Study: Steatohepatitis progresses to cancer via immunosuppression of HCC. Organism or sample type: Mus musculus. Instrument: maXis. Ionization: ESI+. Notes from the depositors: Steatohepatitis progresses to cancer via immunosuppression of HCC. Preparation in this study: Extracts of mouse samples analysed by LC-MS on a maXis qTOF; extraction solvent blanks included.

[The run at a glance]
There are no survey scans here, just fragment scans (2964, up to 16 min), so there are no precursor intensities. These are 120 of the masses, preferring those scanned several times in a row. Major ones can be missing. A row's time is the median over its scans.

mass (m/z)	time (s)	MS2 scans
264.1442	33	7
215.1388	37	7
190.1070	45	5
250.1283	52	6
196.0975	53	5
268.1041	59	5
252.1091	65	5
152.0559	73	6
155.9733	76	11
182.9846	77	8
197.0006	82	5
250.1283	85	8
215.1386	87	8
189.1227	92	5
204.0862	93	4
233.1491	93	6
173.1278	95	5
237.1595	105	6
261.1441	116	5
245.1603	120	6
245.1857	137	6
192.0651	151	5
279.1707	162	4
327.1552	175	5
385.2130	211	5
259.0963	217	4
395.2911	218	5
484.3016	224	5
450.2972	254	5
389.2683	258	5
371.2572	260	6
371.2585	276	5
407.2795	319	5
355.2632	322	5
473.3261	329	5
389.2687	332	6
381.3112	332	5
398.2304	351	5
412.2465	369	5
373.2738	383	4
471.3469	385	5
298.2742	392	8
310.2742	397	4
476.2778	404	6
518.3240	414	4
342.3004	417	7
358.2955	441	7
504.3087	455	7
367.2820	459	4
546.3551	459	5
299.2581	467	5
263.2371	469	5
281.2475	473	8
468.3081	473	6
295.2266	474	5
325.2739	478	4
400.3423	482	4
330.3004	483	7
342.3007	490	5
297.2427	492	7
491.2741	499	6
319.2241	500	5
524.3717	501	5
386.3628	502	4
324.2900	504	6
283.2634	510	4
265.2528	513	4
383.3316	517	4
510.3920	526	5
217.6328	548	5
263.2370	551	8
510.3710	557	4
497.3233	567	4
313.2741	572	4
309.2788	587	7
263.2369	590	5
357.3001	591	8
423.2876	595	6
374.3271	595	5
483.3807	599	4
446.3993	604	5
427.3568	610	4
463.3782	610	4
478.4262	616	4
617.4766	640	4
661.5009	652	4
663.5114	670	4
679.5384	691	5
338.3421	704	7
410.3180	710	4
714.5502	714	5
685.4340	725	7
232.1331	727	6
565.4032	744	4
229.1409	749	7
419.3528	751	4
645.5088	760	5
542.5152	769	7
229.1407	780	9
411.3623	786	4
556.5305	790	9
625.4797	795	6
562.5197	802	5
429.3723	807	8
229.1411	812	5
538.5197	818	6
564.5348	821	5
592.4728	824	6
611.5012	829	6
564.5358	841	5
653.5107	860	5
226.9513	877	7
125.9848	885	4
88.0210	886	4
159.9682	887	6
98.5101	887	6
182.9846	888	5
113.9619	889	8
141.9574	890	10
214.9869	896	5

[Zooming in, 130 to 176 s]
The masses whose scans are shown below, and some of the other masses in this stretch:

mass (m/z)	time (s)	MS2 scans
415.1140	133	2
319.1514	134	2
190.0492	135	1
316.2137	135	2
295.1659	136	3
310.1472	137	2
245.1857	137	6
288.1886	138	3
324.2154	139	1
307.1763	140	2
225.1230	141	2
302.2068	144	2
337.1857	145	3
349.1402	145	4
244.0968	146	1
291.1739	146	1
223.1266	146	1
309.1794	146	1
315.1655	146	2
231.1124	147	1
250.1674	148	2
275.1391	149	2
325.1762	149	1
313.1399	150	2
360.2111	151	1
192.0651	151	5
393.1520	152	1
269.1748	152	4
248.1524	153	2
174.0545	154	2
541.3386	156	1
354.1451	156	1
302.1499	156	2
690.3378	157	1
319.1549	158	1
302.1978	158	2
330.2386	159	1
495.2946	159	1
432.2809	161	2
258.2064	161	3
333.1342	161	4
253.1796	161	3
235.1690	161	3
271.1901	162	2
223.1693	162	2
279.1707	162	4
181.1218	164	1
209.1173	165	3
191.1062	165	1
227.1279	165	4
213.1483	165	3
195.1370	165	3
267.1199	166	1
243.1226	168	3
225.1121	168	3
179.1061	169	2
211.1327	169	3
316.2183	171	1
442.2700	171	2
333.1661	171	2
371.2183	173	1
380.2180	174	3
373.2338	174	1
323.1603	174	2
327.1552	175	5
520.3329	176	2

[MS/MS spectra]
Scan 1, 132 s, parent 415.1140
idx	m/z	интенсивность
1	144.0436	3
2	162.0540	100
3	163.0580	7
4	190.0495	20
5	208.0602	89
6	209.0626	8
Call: Ion formula C20H19N2O8+; adduct and structure open. Estimated probability 0.98.
Peak assignments: m/z 162.0540 C9H8NO2+; m/z 190.0495 C10H8NO3+; m/z 208.0602 C10H10NO4+

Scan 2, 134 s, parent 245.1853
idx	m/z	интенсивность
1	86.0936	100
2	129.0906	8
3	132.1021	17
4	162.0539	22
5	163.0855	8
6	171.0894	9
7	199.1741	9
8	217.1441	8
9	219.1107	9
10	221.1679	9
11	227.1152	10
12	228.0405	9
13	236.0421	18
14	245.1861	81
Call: Likely formula C12H24N2O3 ([M+H]+, ion C12H25N2O3+).

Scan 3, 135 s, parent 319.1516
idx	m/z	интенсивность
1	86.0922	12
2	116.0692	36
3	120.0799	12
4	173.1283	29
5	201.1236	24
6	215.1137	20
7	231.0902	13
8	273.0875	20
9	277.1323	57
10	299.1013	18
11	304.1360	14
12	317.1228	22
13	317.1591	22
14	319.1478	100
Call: Low-mass fragments fit 120.0799 C8H10N+. Often a marker: 120.0799 (phenylalanine immonium); isomers are possible.

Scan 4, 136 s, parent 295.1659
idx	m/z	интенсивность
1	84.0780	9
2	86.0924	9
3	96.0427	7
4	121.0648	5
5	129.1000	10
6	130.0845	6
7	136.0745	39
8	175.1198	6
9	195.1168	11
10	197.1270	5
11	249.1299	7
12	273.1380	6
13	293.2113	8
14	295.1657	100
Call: Likely formula C15H22N2O4 ([M+H]+, ion C15H23N2O4+).

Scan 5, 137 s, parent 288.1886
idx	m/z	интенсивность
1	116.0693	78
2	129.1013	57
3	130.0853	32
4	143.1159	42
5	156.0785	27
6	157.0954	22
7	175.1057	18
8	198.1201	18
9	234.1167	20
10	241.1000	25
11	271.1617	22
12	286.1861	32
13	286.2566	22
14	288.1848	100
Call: Precursor loses NH3 to 271.1617.

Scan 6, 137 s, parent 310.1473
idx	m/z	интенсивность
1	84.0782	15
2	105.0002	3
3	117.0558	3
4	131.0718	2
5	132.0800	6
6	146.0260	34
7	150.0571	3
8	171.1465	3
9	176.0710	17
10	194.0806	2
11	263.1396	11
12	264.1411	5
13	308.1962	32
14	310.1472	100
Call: Ion formula probably C16H24NO3S+. A better scan would help confirm this. Estimated probability 0.73.
Peak assignments: m/z 105.0002 C3H5O2S+; m/z 132.0800 C9H10N+ (loss of C7H14O3S); m/z 146.0260 C5H8NO2S+ (loss of C11H16O); m/z 150.0571 C5H12NO2S+ (loss of C11H12O); m/z 176.0710 C10H10NO2+ (loss of C6H14OS); m/z 194.0806 C10H12NO3+ (loss of C6H12S); m/z 264.1411 C15H22NOS+ (loss of CH2O2); m/z 310.1472 C16H24NO3S+ precursor

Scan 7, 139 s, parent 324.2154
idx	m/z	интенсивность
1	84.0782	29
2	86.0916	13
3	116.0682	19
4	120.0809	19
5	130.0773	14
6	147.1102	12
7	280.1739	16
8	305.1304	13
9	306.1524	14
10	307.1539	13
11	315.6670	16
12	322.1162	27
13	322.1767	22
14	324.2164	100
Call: Ion formula probably C18H30NO4+. A better scan would help confirm this.

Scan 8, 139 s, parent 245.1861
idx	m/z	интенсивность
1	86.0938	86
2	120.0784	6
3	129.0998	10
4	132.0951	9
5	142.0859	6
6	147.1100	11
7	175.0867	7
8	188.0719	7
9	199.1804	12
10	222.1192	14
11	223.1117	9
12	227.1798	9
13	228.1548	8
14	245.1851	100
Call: Ion formula C12H25N2O3+; adduct and structure open.

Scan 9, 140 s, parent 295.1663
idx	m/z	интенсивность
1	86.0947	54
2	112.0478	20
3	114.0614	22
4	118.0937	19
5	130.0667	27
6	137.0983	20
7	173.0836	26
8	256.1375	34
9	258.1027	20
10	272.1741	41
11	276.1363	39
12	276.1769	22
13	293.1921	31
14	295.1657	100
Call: Ion formula probably C15H23N2O4+. A better scan would help confirm this.

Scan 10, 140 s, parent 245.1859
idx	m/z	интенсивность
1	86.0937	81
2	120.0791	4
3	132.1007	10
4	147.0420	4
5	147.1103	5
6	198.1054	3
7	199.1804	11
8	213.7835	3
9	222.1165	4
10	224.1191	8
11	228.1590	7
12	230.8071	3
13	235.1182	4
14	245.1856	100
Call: Likely formula C12H24N2O3 ([M+H]+, ion C12H25N2O3+).

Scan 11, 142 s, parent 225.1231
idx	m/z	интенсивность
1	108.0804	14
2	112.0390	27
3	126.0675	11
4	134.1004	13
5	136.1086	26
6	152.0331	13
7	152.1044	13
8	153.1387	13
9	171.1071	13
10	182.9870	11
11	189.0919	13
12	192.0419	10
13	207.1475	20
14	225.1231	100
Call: Ion formula probably C11H17N2O3+.

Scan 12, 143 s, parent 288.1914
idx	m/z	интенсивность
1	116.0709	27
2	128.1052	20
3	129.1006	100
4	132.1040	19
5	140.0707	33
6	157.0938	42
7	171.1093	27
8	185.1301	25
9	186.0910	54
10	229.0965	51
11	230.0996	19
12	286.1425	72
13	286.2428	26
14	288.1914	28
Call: Ion formula probably C13H26N3O4+. A better scan would help confirm this. Some main peaks are unassigned, so the spectrum may be mixed.

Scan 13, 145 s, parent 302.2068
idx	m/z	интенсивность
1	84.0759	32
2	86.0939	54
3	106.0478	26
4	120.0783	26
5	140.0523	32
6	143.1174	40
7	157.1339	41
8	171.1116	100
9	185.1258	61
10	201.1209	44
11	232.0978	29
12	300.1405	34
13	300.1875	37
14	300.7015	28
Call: Ion formula C14H28N3O4+; adduct and structure open. A better scan would help confirm this.

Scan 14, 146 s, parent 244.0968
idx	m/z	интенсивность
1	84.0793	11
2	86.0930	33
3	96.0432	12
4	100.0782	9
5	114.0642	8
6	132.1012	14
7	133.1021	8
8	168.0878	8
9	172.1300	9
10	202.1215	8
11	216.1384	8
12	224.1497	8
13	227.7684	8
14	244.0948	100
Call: Ion formula probably C14H14NO3+. A better scan would help confirm this.

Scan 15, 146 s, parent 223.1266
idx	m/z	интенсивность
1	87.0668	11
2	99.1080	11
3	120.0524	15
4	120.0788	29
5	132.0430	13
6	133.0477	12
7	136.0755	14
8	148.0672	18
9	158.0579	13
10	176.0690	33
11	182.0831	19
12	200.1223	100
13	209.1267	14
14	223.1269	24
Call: Unknown.

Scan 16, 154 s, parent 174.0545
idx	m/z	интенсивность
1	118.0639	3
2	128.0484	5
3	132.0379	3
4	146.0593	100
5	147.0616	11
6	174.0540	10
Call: Likely formula C10H7NO2 ([M+H]+, ion C10H8NO2+). Estimated probability 0.98.
Chance of each structure for C10H7NO2 [M+H]+: 2-quinolinecarboxylic acid, O=C(O)c1ccc2ccccc2n1 (43%); other (57%)
Peak assignments: m/z 128.0484 C9H6N+ (loss of CH2O2); m/z 146.0593 C9H8NO+ (loss of CO); m/z 174.0540 C10H8NO2+ precursor

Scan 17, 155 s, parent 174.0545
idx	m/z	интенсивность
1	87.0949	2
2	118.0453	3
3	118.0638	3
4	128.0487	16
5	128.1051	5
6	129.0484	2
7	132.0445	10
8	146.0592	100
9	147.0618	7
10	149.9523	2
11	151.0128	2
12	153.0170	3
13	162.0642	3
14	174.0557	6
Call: Ion formula C10H8NO2+; adduct and structure open. Estimated probability 0.99.
Chance of each structure: N-Phenylmaleimide, O=C1C=CC(=O)N1c1ccccc1 as [M+H]+ (9%); (2-oxo-2,3-dihydro-1H-indol-3-yl)acetic acid, O=C(O)CC1C(O)=Nc2ccccc21 as [M+H-H2O]+ (6%); other (85%)
Peak assignments: m/z 128.0487 C9H6N+ (loss of CH2O2); m/z 132.0445 C8H6NO+ (loss of C2H2O); m/z 146.0592 C9H8NO+ (loss of CO); m/z 174.0557 C10H8NO2+ precursor

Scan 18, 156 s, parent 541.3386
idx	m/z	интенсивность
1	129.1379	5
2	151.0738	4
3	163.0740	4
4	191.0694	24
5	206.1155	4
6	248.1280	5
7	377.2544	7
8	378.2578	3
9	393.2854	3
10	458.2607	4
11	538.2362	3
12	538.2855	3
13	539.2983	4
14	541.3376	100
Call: Likely formula C30H44N4O5 ([M+H]+, ion C30H45N4O5+). Estimated probability 0.90.
Peak assignments: m/z 129.1379 C7H17N2+; m/z 151.0738 C7H9N3O+•; m/z 163.0740 C10H11O2+; m/z 191.0694 C11H11O3+; m/z 206.1155 C10H14N4O+•; m/z 248.1280 C14H18NO3+; m/z 377.2544 C20H33N4O3+ (loss of C10H12O2); m/z 393.2854 C21H37N4O3+ (loss of C9H8O2); m/z 541.3376 C30H45N4O5+ precursor

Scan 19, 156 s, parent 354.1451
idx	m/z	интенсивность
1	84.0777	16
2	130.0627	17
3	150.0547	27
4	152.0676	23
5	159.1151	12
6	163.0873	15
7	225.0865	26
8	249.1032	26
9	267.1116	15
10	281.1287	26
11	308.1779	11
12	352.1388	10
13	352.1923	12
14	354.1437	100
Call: Ion formula probably C19H20N3O4+.

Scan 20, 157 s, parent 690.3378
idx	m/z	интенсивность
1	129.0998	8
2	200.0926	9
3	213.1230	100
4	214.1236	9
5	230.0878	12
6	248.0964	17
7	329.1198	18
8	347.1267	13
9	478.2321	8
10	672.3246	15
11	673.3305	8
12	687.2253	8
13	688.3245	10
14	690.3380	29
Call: Formula only (level 4): C37H42F3N7O3, [M+H]+.
Peak assignments: m/z 213.1230 C10H17N2O3+; m/z 248.0964 C5H13F3N5O3+; m/z 672.3246 C37H41F3N7O2+ (loss of H2O); m/z 690.3380 C37H43F3N7O3+ precursor

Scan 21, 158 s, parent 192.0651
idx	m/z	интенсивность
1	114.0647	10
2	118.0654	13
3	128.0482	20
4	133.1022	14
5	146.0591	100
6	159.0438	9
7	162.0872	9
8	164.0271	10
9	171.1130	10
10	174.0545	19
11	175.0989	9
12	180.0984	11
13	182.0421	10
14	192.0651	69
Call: Likely formula C10H9NO3 ([M+H]+, ion C10H10NO3+). Estimated probability 0.91.
Chance of each structure for C10H9NO3 [M+H]+: (2-oxo-2,3-dihydro-1H-indol-3-yl)acetic acid, O=C(O)CC1C(O)=Nc2ccccc21 (10%); other (90%)
Peak assignments: m/z 118.0654 C8H8N+ (loss of C2H2O3); m/z 128.0482 C9H6N+ (loss of CH2O2 + H2O); m/z 146.0591 C9H8NO+ (loss of CH2O2); m/z 174.0545 C10H8NO2+ (loss of H2O); m/z 192.0651 C10H10NO3+ precursor

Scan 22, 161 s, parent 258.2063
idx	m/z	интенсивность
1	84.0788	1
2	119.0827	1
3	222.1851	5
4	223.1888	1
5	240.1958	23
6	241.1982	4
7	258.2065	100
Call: Likely formula C14H27NO3 ([M+H]+, ion C14H28NO3+). Estimated probability 0.94.
Chance of each structure for C14H27NO3 [M+H]+: CC1NC(CCCCCCCC(=O)O)CCC1O (21%); other (79%)
Peak assignments: m/z 222.1851 C14H24NO+ (loss of 2 H2O); m/z 240.1958 C14H26NO2+ (loss of H2O); m/z 258.2065 C14H28NO3+ precursor

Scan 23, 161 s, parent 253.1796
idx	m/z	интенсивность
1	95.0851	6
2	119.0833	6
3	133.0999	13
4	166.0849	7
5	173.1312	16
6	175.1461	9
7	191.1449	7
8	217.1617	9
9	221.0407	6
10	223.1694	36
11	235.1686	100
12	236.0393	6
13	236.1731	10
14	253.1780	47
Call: Ion formula C15H25O3+; adduct and structure open. Estimated probability 0.99.
Peak assignments: m/z 95.0851 C7H11+ (loss of C8H14O3); m/z 133.0999 C10H13+ (loss of C5H12O3); m/z 173.1312 C13H17+; m/z 223.1694 C14H23O2+ (loss of CH2O); m/z 235.1686 C15H23O2+ (loss of H2O); m/z 253.1780 C15H25O3+ precursor

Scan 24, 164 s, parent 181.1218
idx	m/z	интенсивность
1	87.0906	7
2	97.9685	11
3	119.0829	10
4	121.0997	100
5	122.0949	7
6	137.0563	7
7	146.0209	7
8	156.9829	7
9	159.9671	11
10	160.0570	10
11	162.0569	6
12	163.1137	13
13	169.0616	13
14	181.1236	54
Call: Precursor loses C2H4O2 to 121.0997. Low-mass fragments fit 87.0906 C4H11N2+.

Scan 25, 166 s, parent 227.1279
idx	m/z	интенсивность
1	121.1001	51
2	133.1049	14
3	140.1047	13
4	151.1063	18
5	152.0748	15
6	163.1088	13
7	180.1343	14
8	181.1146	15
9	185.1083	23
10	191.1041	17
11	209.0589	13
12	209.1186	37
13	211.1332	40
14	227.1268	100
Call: Low-mass fragments fit 121.1001 C9H13+.

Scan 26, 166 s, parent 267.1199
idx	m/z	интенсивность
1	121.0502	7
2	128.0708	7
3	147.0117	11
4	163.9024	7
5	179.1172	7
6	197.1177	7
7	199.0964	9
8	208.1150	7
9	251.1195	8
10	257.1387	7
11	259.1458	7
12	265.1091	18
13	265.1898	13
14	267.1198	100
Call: Ion formula probably C12H20NaO5+. This ion alone may not settle the call.

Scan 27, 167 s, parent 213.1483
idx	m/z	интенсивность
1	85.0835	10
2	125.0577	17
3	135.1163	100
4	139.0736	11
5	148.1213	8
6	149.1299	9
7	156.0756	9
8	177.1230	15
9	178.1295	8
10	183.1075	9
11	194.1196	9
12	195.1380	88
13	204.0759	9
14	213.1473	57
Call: Likely formula C12H20O3 ([M+H]+, ion C12H21O3+). Estimated probability 0.84.
Chance of each structure for C12H20O3 [M+H]+: Dihydrojasmonic Acid, CCCCCC1C(=O)CCC1CC(=O)O (25%); cucurbic acid, CCC=CCC1C(O)CCC1CC(=O)O (6%); other (69%)
Peak assignments: m/z 135.1163 C10H15+ (loss of C2H6O3); m/z 195.1380 C12H19O2+ (loss of H2O); m/z 213.1473 C12H21O3+ precursor

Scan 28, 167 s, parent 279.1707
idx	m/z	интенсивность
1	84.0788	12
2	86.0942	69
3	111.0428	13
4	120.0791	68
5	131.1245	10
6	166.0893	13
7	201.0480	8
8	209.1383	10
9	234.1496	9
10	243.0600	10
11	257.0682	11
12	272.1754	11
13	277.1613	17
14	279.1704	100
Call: Ion formula probably C15H23N2O3+.

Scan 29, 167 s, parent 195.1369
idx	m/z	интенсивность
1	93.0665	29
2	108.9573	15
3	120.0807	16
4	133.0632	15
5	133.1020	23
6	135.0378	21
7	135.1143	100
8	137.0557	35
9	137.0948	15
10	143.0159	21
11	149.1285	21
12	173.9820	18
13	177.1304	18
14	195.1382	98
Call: Appears at about the same time as scan 27, and together they fit one molecule, C12H20O3, as [M+H]+ there and [M+H-H2O]+ here. Without that clue: Precursor loses C2H4O2 to 135.1143. Low-mass fragments fit 120.0807 C8H10N+. Often a marker: 120.0807 (phenylalanine immonium); isomers are possible.

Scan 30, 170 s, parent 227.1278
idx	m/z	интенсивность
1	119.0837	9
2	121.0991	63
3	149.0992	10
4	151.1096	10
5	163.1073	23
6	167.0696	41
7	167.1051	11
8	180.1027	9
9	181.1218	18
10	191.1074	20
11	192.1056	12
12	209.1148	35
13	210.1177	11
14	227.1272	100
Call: Ion formula C12H19O4+; adduct and structure open.

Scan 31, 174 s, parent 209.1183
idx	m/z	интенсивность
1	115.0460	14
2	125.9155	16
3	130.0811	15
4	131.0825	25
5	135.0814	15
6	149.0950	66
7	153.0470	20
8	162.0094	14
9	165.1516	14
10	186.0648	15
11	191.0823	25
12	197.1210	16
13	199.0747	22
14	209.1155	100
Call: Ion formula probably C12H17O3+. A better scan would help confirm this. Some main peaks are unassigned, so the spectrum may be mixed.

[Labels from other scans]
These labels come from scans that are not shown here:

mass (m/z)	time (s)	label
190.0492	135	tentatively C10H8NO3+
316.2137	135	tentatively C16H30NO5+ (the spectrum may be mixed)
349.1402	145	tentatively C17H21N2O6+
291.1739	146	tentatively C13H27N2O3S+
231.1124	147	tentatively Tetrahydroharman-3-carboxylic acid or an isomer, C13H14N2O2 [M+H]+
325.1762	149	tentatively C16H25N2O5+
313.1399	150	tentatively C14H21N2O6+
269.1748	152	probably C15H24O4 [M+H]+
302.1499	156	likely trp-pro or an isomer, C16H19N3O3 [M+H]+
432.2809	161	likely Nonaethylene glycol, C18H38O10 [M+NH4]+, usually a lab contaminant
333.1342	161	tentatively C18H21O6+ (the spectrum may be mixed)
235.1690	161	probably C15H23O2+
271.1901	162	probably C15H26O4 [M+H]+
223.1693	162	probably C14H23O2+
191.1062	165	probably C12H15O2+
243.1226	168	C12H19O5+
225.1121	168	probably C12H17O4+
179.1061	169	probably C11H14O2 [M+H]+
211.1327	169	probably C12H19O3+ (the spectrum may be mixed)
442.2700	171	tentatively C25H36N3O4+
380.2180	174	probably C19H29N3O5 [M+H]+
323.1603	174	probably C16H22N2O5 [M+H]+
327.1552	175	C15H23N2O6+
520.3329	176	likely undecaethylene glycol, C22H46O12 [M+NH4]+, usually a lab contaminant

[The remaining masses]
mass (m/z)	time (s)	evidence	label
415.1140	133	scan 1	C20H19N2O8+
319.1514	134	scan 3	unknown
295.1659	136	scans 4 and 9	probably C15H22N2O4 [M+H]+
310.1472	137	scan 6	tentatively C16H24NO3S+
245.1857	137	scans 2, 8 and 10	probably C12H24N2O3 [M+H]+
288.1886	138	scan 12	tentatively C13H26N3O4+ (the spectrum may be mixed)
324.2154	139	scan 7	tentatively C18H30NO4+
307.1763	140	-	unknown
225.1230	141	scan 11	tentatively C11H17N2O3+
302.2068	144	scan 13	probably C14H28N3O4+
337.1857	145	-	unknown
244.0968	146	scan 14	tentatively C14H14NO3+
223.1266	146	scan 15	unknown
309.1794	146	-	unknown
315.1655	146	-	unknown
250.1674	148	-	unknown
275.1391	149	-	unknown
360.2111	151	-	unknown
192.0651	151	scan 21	probably C10H9NO3 [M+H]+
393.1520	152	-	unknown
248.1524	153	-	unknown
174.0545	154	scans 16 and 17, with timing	probably [M+H-H2O]+ of the molecule that gives 192.0651 (C10H9NO3)
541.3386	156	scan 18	probably C30H44N4O5 [M+H]+
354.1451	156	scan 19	tentatively C19H20N3O4+
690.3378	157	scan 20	probably C37H42F3N7O3 [M+H]+
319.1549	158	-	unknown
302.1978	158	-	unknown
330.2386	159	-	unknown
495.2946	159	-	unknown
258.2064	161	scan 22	probably C14H27NO3 [M+H]+
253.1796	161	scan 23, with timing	probably [M+H-H2O]+ of the molecule that gives 271.1901 (C15H26O4)
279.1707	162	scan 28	tentatively C15H23N2O3+
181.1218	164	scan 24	unknown
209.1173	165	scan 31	tentatively C12H17O3+ (the spectrum may be mixed)
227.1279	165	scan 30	probably C12H19O4+
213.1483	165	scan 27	probably C12H20O3 [M+H]+
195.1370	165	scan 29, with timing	probably [M+H-H2O]+ of the molecule that gives 213.1483 (C12H20O3)
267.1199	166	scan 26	tentatively C12H20NaO5+
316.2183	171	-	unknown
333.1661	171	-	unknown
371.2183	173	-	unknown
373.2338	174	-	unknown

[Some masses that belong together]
- At 151 s, 2 masses probably come from one molecule, C10H9NO3: 192.0651 [M+H]+ and 174.0545 [M+H-H2O]+.
- At 162 s, 2 masses probably come from one molecule, C15H26O4: 271.1901 [M+H]+ and 253.1796 [M+H-H2O]+.
- At 165 s, 2 masses probably come from one molecule, C12H20O3: 213.1483 [M+H]+ and 195.1370 [M+H-H2O]+.